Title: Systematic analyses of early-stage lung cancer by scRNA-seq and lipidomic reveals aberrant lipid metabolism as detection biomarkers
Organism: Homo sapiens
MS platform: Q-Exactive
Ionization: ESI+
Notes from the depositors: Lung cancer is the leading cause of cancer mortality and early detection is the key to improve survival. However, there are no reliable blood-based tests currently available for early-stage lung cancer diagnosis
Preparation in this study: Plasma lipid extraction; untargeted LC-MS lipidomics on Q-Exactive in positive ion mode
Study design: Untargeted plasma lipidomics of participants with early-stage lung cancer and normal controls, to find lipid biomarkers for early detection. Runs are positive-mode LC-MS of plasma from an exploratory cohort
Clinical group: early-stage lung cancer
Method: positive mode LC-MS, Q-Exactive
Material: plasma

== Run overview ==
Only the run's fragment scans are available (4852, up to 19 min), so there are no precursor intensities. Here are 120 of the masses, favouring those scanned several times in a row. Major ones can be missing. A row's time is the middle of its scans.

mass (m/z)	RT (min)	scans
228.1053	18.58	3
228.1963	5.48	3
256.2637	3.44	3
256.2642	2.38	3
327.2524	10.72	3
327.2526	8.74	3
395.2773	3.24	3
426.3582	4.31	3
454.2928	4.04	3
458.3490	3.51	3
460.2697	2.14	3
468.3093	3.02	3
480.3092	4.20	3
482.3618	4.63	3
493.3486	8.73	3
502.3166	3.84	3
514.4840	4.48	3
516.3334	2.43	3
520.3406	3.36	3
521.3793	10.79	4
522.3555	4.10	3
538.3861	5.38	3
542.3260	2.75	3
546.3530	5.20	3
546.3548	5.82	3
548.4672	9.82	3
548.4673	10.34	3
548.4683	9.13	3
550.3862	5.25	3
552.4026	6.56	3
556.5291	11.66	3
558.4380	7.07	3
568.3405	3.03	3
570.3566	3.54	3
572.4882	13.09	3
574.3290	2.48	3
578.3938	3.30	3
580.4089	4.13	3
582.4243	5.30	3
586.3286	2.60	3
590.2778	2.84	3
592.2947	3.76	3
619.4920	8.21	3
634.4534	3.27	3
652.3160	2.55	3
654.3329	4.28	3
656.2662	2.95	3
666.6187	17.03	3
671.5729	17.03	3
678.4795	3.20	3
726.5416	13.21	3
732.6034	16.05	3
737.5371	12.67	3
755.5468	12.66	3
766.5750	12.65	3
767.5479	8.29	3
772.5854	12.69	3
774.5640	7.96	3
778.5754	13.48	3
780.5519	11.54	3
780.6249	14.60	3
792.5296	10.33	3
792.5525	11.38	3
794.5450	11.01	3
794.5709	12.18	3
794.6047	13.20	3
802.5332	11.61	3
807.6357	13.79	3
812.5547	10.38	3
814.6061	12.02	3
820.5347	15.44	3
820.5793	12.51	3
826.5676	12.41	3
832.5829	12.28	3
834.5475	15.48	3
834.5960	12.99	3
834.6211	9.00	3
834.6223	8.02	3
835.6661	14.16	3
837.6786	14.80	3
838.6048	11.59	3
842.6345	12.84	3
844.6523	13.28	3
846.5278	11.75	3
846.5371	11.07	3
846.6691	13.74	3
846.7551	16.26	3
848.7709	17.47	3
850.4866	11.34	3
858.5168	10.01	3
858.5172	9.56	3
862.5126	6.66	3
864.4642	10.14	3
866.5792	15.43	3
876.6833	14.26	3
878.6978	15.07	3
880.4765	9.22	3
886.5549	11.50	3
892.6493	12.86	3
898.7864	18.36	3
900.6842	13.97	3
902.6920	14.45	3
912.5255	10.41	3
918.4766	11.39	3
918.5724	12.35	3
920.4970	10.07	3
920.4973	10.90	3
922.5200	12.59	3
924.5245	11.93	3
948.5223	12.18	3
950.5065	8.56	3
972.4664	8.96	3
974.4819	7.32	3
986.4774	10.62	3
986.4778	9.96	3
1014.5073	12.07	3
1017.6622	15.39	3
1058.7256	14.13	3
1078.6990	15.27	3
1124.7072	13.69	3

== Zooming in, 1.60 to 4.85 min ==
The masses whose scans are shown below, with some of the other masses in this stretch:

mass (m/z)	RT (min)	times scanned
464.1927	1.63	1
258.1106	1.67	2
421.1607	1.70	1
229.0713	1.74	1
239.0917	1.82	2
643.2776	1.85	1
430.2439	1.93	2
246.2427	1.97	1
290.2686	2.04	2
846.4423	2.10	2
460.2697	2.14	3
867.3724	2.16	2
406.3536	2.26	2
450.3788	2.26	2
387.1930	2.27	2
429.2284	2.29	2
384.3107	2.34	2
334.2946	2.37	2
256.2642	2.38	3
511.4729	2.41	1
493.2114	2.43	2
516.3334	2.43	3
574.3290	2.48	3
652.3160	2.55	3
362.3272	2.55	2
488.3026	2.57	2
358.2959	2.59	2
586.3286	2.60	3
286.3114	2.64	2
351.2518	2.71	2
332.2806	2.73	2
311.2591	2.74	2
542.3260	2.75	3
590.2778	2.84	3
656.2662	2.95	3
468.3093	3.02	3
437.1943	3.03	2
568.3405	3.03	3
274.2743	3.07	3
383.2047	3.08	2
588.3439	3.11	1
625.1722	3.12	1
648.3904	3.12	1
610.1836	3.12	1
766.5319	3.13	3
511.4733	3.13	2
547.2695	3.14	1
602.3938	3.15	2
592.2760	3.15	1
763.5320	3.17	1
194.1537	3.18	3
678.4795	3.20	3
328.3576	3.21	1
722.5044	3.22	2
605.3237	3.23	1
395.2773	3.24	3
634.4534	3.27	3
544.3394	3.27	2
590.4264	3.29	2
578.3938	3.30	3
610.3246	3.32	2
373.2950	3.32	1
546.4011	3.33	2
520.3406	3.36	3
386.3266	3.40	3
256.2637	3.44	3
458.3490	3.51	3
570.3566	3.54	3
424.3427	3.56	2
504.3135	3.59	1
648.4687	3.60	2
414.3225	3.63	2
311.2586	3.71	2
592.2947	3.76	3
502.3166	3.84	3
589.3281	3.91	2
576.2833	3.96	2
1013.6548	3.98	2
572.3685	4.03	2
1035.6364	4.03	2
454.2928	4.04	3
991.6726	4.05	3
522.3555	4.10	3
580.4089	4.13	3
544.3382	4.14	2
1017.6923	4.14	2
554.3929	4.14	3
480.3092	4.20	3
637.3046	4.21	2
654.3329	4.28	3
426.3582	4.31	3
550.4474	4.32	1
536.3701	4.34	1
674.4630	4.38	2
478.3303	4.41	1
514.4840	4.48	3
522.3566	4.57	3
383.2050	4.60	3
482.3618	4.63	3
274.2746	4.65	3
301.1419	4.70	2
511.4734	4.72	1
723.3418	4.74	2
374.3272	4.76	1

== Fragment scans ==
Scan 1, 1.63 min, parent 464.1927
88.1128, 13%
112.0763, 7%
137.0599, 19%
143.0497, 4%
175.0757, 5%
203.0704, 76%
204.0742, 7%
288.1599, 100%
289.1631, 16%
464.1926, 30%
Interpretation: Likely formula C23H29NO9 ([M+H]+, ion C23H30NO9+).
Chance of each structure for C23H29NO9 [M+H]+: COc1cc(C=CC=CC(=O)N2CCCCC2)ccc1OC1OC(C(=O)O)C(O)C(O)C1O (in silico): 0.21; COc1ccc(C=CC=CC(=O)N2CCCCC2)cc1OC1OC(C(=O)O)C(O)C(O)C1O (in silico): 0.03; not listed: 0.76
Annotated peaks: 88.1128 C5H14N+; 112.0763 C6H10NO+; 137.0599 C8H9O2+; 143.0497 C10H7O+; 175.0757 C11H11O2+; 203.0704 C12H11O3+; 288.1599 C17H22NO3+; 464.1926 C23H30NO9+ precursor

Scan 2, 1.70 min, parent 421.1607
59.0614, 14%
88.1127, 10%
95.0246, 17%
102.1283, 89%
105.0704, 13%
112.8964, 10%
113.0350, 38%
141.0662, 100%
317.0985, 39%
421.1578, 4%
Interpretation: Likely formula C20H24N2O8 ([M+H]+, ion C20H25N2O8+). Class: Organooxygen compounds.
Annotated peaks: 59.0614 C2H7N2+; 88.1127 C5H14N+; 95.0246 C4H3N2O+; 102.1283 C6H16N+; 105.0704 C8H9+; 113.0350 C4H5N2O2+; 141.0662 C6H9N2O2+; 317.0985 C12H17N2O8+; 421.1578 C20H25N2O8+ precursor

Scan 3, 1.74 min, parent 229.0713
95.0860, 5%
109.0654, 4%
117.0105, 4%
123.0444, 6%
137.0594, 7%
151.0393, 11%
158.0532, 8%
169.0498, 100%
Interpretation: Likely formula C10H12O6 ([M+H]+, ion C10H13O6+).
Annotated peaks: 95.0860 C7H11+; 109.0654 C7H9O+; 123.0444 C7H7O2+; 137.0594 C8H9O2+ (C2H4O4 lost); 151.0393 C8H7O3+ (C2H6O3 lost); 169.0498 C8H9O4+ (C2H4O2 lost)

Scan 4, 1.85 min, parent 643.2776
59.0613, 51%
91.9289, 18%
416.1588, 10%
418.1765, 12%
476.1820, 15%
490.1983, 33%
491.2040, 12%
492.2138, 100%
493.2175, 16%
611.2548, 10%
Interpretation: Small ions: 59.0613 C2H7N2+.

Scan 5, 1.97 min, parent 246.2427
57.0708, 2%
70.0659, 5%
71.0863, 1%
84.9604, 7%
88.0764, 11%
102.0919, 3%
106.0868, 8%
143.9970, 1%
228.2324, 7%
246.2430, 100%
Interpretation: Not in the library, but it fragments like Lauryldiethanolamine (CCCCCCCCCCCCN(CCO)CCO) offset by -28.0313 = -C2H4. So [M+H]+ of C14H31NO2. The scaffold is a hypothesis.
Annotated peaks: 57.0708 C4H9+; 70.0659 C4H8N+; 71.0863 C5H11+; 88.0764 C4H10NO+; 102.0919 C5H12NO+; 106.0868 C4H12NO2+; 228.2324 C14H30NO+ (H2O lost); 246.2430 C14H32NO2+ precursor

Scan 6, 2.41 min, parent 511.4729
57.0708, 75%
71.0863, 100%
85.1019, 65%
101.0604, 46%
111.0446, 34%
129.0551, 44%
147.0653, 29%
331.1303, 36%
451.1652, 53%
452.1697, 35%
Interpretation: The ion is C32H63O4+.
Annotated peaks: 57.0708 C4H9+; 71.0863 C5H11+; 85.1019 C6H13+; 101.0604 C5H9O2+; 111.0446 C6H7O2+; 129.0551 C6H9O3+; 147.0653 C6H11O4+

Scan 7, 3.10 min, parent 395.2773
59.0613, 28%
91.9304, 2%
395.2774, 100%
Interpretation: The ion is C21H40NaO5+. This ion alone may not settle the call.

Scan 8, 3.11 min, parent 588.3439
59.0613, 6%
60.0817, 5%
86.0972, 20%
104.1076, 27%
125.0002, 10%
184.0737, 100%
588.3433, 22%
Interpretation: Small ions: 104.1076 C5H14NO+, 86.0972 C5H12N+, 59.0613 C2H7N2+. Commonly read as 104.1076 (choline), though other structures fit.

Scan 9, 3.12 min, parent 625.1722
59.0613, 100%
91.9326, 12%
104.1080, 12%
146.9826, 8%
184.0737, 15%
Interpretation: Small ions: 104.1080 C5H14NO+, 59.0613 C2H7N2+.

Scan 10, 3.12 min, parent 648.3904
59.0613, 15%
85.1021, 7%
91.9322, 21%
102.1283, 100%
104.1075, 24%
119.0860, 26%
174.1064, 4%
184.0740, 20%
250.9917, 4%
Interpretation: Small ions: 119.0860 C9H11+, 104.1075 C5H14NO+, 102.1283 C6H16N+, 85.1021 C6H13+, 59.0613 C2H7N2+. Commonly read as 104.1075 (choline), though other structures fit.

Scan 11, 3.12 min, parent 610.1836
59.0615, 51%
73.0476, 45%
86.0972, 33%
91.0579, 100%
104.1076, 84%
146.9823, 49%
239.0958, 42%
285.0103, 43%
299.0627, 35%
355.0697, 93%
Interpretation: Likely siloxane background ion. This scan alone may not settle the call.

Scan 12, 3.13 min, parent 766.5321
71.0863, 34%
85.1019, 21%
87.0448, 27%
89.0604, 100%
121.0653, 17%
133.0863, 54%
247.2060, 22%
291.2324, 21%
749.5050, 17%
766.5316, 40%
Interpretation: [M+NH4]+ of C39H72O13; a weak lead is CCCCCCCCCc1ccc(OCCOCCOCCOCCOCCOCCOCCOCCOCCOCCOCCOCCO)cc1 or something close to it.
Chance of each structure for C39H72O13 [M+NH4]+: CCCCCCCCCc1ccc(OCCOCCOCCOCCOCCOCCOCCOCCOCCOCCOCCOCCO)cc1: 0.33; CCCCCCC(C)(C)c1ccc(OCCOCCOCCOCCOCCOCCOCCOCCOCCOCCOCCOCCO)cc1: 0.04; not listed: 0.63
Annotated peaks: 71.0863 C5H11+; 85.1019 C6H13+; 87.0448 C4H7O2+; 89.0604 C4H9O2+; 121.0653 C8H9O+; 133.0863 C6H13O3+; 247.2060 C17H27O+; 291.2324 C19H31O2+; 749.5050 C39H73O13+ (NH3 lost); 766.5316 C39H76NO13+ precursor

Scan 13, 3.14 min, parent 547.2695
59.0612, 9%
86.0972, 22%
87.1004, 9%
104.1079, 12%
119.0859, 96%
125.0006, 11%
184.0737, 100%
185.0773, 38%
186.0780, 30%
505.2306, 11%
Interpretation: Small ions: 119.0859 C9H11+, 104.1079 C5H14NO+, 86.0972 C5H12N+, 59.0612 C2H7N2+.

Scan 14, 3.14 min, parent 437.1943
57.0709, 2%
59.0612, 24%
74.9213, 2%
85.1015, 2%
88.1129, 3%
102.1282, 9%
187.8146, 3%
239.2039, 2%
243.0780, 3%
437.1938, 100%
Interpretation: Small ions: 102.1282 C6H16N+, 88.1129 C5H14N+, 85.1015 C6H13+, 59.0612 C2H7N2+, 57.0709 C4H9+.

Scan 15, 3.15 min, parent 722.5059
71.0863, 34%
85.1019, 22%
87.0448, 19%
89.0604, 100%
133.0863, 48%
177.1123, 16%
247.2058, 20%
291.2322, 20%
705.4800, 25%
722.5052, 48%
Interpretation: [M+NH4]+ of C37H68O12; a weak lead is CCCCCCCCCc1ccc(OCCOCCOCCOCCOCCOCCOCCOCCOCCOCCOCCO)cc1 or something close to it.
Chance of each structure for C37H68O12 [M+NH4]+: CCCCCCCCCc1ccc(OCCOCCOCCOCCOCCOCCOCCOCCOCCOCCOCCO)cc1: 0.37; CCCCCCC(C)(C)c1ccc(OCCOCCOCCOCCOCCOCCOCCOCCOCCOCCOCCO)cc1: 0.11; CCC(C)CCC(CC)c1ccc(OCCOCCOCCOCCOCCOCCOCCOCCOCCOCCOCCO)cc1: 0.06; not listed: 0.46
Annotated peaks: 71.0863 C5H11+; 85.1019 C6H13+; 87.0448 C4H7O2+; 89.0604 C4H9O2+; 133.0863 C6H13O3+; 177.1123 C8H17O4+; 247.2058 C17H27O+; 291.2322 C19H31O2+; 705.4800 C37H69O12+ (NH3 lost); 722.5052 C37H72NO12+ precursor

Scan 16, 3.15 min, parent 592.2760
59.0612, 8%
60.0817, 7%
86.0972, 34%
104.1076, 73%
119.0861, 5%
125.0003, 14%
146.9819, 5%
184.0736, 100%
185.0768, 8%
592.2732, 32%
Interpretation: Small ions: 119.0861 C9H11+, 104.1076 C5H14NO+, 86.0972 C5H12N+, 60.0817 C3H10N+, 59.0612 C2H7N2+. Commonly read as 104.1076 (choline), though other structures fit.

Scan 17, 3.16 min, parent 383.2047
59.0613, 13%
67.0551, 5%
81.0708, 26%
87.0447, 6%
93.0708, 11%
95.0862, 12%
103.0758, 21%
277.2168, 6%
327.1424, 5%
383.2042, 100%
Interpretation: [M+Na]+ of C18H32O7, probably Tributyl citrate, CCCCOC(=O)CC(O)(CC(=O)OCCCC)C(=O)OCCCC. Class: Carboxylic acids and derivatives. This ion alone may not settle the call.
Annotated peaks: 67.0551 C5H7+; 81.0708 C6H9+; 87.0447 C4H7O2+; 93.0708 C7H9+; 95.0862 C7H11+; 103.0758 C5H11O2+ (*C(=O)OCCCC); 277.2168 C16H30NaO2+; 327.1424 C14H24NaO7+ (C4H8 lost); 383.2042 C18H32NaO7+ precursor

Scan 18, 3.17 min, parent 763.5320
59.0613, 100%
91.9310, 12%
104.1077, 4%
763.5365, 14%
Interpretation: Best ion formula, uncertain: C39H75N2O12+. This ion alone may not settle the call.
Annotated peaks: 59.0613 C2H7N2+; 104.1077 C5H14NO+; 763.5365 C39H75N2O12+ precursor

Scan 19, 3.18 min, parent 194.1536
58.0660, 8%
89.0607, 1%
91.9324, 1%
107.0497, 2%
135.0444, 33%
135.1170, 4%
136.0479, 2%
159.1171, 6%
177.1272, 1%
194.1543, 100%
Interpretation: Likely formula C12H19NO ([M+H]+, ion C12H20NO+).

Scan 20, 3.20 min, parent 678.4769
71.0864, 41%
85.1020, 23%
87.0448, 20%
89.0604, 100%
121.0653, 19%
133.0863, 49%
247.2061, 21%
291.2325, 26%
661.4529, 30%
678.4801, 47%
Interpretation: Likely formula C35H64O11 ([M+NH4]+, ion C35H68NO11+).
Chance of each structure for C35H64O11 [M+NH4]+: CCCCCCCCCc1ccc(OCCOCCOCCOCCOCCOCCOCCOCCOCCOCCO)cc1: 0.29; CCCCCCC(C)(C)c1ccc(OCCOCCOCCOCCOCCOCCOCCOCCOCCOCCO)cc1: 0.14; CC(C)C(C)CC(C)(C)c1ccc(OCCOCCOCCOCCOCCOCCOCCOCCOCCOCCO)cc1: 0.06; CC(C)CCCCCCc1ccc(OCCOCCOCCOCCOCCOCCOCCOCCOCCOCCO)cc1: 0.03; not listed: 0.48
Annotated peaks: 71.0864 C5H11+; 85.1020 C6H13+; 87.0448 C4H7O2+; 89.0604 C4H9O2+; 121.0653 C8H9O+; 133.0863 C6H13O3+; 247.2061 C17H27O+; 291.2325 C19H31O2+; 661.4529 C35H65O11+ (NH3 lost); 678.4801 C35H68NO11+ precursor

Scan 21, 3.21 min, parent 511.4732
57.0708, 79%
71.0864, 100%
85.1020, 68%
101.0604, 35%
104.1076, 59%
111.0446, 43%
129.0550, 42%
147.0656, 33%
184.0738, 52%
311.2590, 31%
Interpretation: Small ions: 104.1076 C5H14NO+, 85.1020 C6H13+, 71.0864 C5H11+, 57.0708 C4H9+. Commonly read as 104.1076 (choline), though other structures fit.

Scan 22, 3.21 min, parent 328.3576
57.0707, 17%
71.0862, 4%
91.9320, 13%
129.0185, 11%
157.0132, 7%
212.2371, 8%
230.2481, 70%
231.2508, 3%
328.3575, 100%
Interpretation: Likely formula C21H45NO ([M+H]+, ion C21H46NO+).
Annotated peaks: 57.0707 C4H9+; 71.0862 C5H11+; 212.2371 C14H30N+; 230.2481 C14H32NO+ (C7H14 lost); 328.3575 C21H46NO+ precursor

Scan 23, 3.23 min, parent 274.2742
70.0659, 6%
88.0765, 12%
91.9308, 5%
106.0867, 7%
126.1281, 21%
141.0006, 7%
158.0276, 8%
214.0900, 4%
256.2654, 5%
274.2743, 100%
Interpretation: Likely Lauryldiethanolamine, CCCCCCCCCCCCN(CCO)CCO or a close isomer (C16H35NO2, [M+H]+).
Annotated peaks: 70.0659 C4H8N+; 88.0765 C4H10NO+; 106.0867 C4H12NO2+; 126.1281 C8H16N+; 256.2654 C16H34NO+ (H2O lost); 274.2743 C16H36NO2+ precursor

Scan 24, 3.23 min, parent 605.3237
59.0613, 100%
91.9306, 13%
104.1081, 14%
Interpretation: Small ions: 104.1081 C5H14NO+, 59.0613 C2H7N2+. Tentative formulas, best first: C30H50N2NaO7S+, score 0.08.

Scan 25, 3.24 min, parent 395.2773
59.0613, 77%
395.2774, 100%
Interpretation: The ion is C21H40NaO5+. This ion alone may not settle the call.

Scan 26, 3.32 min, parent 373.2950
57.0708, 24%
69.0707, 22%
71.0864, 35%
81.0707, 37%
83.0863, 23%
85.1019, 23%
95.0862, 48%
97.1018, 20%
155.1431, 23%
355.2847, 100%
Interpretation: Lipid MG 18:1;O (C21H40O5, [M+H]+); chains and positions are not fixed.
Annotated peaks: 57.0708 C4H9+; 69.0707 C5H9+; 71.0864 C5H11+; 81.0707 C6H9+; 83.0863 C6H11+; 85.1019 C6H13+; 95.0862 C7H11+; 97.1018 C7H13+; 155.1431 C10H19O+; 355.2847 C21H39O4+ (H2O lost)

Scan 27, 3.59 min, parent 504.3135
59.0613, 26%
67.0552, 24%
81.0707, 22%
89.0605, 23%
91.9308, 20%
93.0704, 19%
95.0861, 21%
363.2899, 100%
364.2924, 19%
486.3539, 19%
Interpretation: The ion is C25H47NO7P+.
Annotated peaks: 67.0552 C5H7+; 81.0707 C6H9+; 93.0704 C7H9+; 95.0861 C7H11+; 363.2899 C23H39O3+

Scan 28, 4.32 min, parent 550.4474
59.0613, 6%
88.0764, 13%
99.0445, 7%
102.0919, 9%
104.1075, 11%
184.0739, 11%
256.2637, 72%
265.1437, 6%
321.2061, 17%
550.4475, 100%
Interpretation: C33H60NO5+ fits the precursor's mass; [M+H]+ of C33H59NO5. Structure not assigned.
Annotated peaks: 88.0764 C4H10NO+; 99.0445 C5H7O2+; 102.0919 C5H12NO+; 104.1075 C5H14NO+; 256.2637 C16H34NO+; 265.1437 C15H21O4+; 321.2061 C19H29O4+; 550.4475 C33H60NO5+ precursor

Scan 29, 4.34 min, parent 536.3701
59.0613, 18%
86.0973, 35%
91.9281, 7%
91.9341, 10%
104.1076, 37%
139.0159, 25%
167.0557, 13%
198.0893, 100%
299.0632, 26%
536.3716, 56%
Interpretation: The ion is C27H55NO7P+.
Annotated peaks: 86.0973 C5H12N+; 104.1076 C5H14NO+; 139.0159 C3H8O4P+; 198.0893 C6H17NO4P+; 536.3716 C27H55NO7P+ precursor

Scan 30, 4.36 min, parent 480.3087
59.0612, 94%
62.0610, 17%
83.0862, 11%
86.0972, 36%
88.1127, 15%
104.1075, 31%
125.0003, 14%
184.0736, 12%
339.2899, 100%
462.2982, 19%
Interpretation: The ion is C23H47NO7P+.
Annotated peaks: 62.0610 C2H8NO+; 83.0862 C6H11+; 86.0972 C5H12N+; 88.1127 C5H14N+; 104.1075 C5H14NO+; 125.0003 C2H6O4P+; 339.2899 C21H39O3+; 462.2982 C23H45NO6P+ (H2O lost)

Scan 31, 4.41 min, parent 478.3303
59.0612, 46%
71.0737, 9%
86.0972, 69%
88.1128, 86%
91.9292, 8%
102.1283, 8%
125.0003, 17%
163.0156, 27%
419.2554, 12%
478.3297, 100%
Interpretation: Lipid LPC 16:0 (C24H50NO7P, [M+H-H2O]+); chains and positions are not fixed.
Annotated peaks: 86.0972 C5H12N+; 88.1128 C5H14N+; 102.1283 C6H16N+; 125.0003 C2H6O4P+; 163.0156 C5H8O4P+; 419.2554 C21H40O6P+ (C3H9N lost); 478.3297 C24H49NO6P+ precursor

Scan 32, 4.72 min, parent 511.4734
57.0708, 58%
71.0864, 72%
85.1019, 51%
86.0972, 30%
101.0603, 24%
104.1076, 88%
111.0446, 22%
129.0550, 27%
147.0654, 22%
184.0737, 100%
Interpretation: Small ions: 104.1076 C5H14NO+, 86.0972 C5H12N+, 85.1019 C6H13+, 71.0864 C5H11+, 57.0708 C4H9+. Commonly read as 104.1076 (choline), though other structures fit.

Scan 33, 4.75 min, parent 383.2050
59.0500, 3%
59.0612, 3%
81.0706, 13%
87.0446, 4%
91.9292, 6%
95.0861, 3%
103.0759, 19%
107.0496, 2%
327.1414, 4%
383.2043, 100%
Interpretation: [M+Na]+ of C18H32O7, probably Tributyl citrate, CCCCOC(=O)CC(O)(CC(=O)OCCCC)C(=O)OCCCC. This ion alone may not settle the call.
Annotated peaks: 59.0500 C3H7O+; 81.0706 C6H9+; 87.0446 C4H7O2+; 95.0861 C7H11+; 103.0759 C5H11O2+ (*C(=O)OCCCC); 107.0496 C7H7O+; 327.1414 C14H24NaO7+ (C4H8 lost); 383.2043 C18H32NaO7+ precursor

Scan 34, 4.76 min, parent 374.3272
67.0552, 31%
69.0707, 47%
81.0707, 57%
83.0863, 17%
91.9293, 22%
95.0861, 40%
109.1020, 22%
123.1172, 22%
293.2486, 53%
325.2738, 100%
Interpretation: Likely formula C21H40O4 ([M+NH4]+, ion C21H44NO4+).
Annotated peaks: 67.0552 C5H7+; 69.0707 C5H9+; 81.0707 C6H9+; 83.0863 C6H11+; 95.0861 C7H11+; 109.1020 C8H13+; 123.1172 C9H15+; 293.2486 C19H33O2+; 325.2738 C20H37O3+

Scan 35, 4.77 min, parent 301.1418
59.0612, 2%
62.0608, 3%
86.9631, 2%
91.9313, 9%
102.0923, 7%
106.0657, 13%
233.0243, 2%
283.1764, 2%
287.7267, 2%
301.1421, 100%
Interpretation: Small ions: 106.0657 C7H8N+, 62.0608 C2H8NO+, 59.0612 C2H7N2+.

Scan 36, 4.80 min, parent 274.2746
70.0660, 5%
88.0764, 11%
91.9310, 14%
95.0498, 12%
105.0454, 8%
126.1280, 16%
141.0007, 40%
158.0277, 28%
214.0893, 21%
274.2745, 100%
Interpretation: The ion is C16H36NO2+.

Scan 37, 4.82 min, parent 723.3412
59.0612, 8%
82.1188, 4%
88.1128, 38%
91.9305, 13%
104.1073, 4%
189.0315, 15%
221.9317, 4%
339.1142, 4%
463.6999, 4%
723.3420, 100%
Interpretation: Best ion formula, uncertain: C35H58NaO10P2+. This scan alone may not settle the call.

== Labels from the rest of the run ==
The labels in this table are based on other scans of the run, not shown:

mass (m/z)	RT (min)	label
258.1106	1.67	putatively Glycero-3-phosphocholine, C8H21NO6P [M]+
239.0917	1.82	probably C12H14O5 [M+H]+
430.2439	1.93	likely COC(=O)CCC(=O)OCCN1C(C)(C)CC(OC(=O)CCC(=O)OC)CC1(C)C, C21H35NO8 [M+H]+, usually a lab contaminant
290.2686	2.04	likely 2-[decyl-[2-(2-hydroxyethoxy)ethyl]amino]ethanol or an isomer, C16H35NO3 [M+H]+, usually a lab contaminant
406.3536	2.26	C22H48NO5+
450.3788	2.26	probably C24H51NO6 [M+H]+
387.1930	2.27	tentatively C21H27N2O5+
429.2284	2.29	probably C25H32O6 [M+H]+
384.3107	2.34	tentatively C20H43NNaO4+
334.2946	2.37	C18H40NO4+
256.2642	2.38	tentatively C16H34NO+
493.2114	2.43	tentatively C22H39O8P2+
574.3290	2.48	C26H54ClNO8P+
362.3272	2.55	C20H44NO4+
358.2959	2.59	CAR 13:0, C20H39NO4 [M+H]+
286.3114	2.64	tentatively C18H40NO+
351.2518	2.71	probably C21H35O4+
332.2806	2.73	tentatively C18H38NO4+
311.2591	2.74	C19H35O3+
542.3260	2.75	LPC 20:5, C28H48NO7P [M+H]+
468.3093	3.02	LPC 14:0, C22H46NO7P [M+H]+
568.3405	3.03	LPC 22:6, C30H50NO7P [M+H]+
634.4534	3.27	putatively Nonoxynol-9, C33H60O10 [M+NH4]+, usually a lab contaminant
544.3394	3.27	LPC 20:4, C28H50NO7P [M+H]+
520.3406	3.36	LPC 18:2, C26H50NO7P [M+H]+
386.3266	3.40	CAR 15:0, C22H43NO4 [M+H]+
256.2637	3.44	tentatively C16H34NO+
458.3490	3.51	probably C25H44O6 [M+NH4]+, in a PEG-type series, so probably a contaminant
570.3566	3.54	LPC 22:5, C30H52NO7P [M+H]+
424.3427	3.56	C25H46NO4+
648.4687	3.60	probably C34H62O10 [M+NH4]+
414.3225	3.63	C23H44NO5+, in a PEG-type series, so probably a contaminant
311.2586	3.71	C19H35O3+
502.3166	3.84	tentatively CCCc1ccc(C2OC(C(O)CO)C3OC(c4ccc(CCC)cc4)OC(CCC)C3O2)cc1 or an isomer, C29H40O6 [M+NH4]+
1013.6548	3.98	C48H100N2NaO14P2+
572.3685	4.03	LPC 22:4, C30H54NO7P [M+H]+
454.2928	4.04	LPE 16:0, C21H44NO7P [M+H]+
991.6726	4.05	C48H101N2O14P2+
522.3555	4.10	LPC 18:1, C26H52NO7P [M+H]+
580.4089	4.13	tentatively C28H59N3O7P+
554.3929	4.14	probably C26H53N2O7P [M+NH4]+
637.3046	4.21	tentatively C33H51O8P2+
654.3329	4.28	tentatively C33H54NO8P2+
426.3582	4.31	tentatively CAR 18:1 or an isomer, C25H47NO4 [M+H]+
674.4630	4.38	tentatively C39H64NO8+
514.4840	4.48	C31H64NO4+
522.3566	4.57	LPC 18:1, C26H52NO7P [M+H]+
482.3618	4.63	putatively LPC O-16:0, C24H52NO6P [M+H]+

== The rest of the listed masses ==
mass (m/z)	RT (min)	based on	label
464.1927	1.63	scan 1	probably C23H29NO9 [M+H]+
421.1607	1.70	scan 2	probably C20H24N2O8 [M+H]+
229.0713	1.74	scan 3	probably C10H12O6 [M+H]+
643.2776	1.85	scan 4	not assigned
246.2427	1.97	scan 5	probably C14H31NO2 [M+H]+
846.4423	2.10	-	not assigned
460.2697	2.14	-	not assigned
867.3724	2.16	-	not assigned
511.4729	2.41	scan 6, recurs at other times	C32H63O4+ (perhaps background, or a peak's tail)
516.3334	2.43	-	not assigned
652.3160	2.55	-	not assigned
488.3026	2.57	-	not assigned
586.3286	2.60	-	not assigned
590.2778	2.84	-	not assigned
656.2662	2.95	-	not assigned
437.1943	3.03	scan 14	not assigned
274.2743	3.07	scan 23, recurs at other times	likely Lauryldiethanolamine or an isomer, C16H35NO2 [M+H]+, usually a lab contaminant (perhaps background, or a peak's tail)
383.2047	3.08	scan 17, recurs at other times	likely Tributyl citrate, C18H32O7 [M+Na]+, usually a lab contaminant (perhaps background, or a peak's tail)
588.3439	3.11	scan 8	not assigned
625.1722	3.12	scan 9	not assigned
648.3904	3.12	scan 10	not assigned
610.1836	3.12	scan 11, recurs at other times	probably a siloxane background ion (perhaps background, or a peak's tail)
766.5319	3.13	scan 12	tentatively CCCCCCCCCc1ccc(OCCOCCOCCOCCOCCOCCOCCOCCOCCOCCOCCOCCO)cc1 or an isomer, C39H72O13 [M+NH4]+, usually a lab contaminant
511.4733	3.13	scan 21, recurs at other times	not assigned (perhaps background, or a peak's tail)
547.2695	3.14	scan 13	not assigned
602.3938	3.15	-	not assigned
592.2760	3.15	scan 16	not assigned
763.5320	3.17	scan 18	tentatively C39H75N2O12+
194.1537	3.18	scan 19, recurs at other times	probably C12H19NO [M+H]+ (perhaps background, or a peak's tail)
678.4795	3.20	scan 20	probably C35H64O11 [M+NH4]+, in a PEG-type series, so probably a contaminant
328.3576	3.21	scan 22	probably C21H45NO [M+H]+
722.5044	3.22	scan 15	tentatively CCCCCCCCCc1ccc(OCCOCCOCCOCCOCCOCCOCCOCCOCCOCCOCCO)cc1 or an isomer, C37H68O12 [M+NH4]+, usually a lab contaminant
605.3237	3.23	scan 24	not assigned
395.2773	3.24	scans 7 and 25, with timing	probably [M+Na]+ of the molecule that gives 373.2950 (MG 18:1;O)
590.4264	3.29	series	probably a PEG-type polymer or detergent, in a series with steps of C2H4O
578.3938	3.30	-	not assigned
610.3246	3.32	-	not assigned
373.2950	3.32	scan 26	MG 18:1;O, C21H40O5 [M+H]+
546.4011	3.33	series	probably a PEG-type polymer or detergent, in a series with steps of C2H4O
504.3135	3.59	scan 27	C25H47NO7P+
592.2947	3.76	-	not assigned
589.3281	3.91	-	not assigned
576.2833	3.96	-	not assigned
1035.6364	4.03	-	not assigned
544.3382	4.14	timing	probably [M+Na]+ of the molecule that gives 522.3555 (LPC 18:1)
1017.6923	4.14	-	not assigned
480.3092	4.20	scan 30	C23H47NO7P+
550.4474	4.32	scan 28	probably C33H59NO5 [M+H]+
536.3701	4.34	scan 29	C27H55NO7P+
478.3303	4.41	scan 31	LPC 16:0, C24H50NO7P [M+H-H2O]+
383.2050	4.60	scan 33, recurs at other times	likely Tributyl citrate, C18H32O7 [M+Na]+, usually a lab contaminant (perhaps background, or a peak's tail)
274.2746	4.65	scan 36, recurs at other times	probably C16H36NO2+ (perhaps background, or a peak's tail)
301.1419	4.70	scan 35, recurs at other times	not assigned (perhaps background, or a peak's tail)
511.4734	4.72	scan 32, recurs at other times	not assigned (perhaps background, or a peak's tail)
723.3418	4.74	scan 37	tentatively C35H58NaO10P2+
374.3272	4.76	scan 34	probably C21H40O4 [M+NH4]+

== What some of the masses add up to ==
- At 3.32 min, 2 masses probably come from one molecule, MG 18:1;O (C21H40O5): 373.2950 [M+H]+ and 395.2773 [M+Na]+.
- At 4.10 min, 2 masses probably come from one molecule, LPC 18:1 (C26H52NO7P): 522.3555 [M+H]+ and 544.3382 [M+Na]+.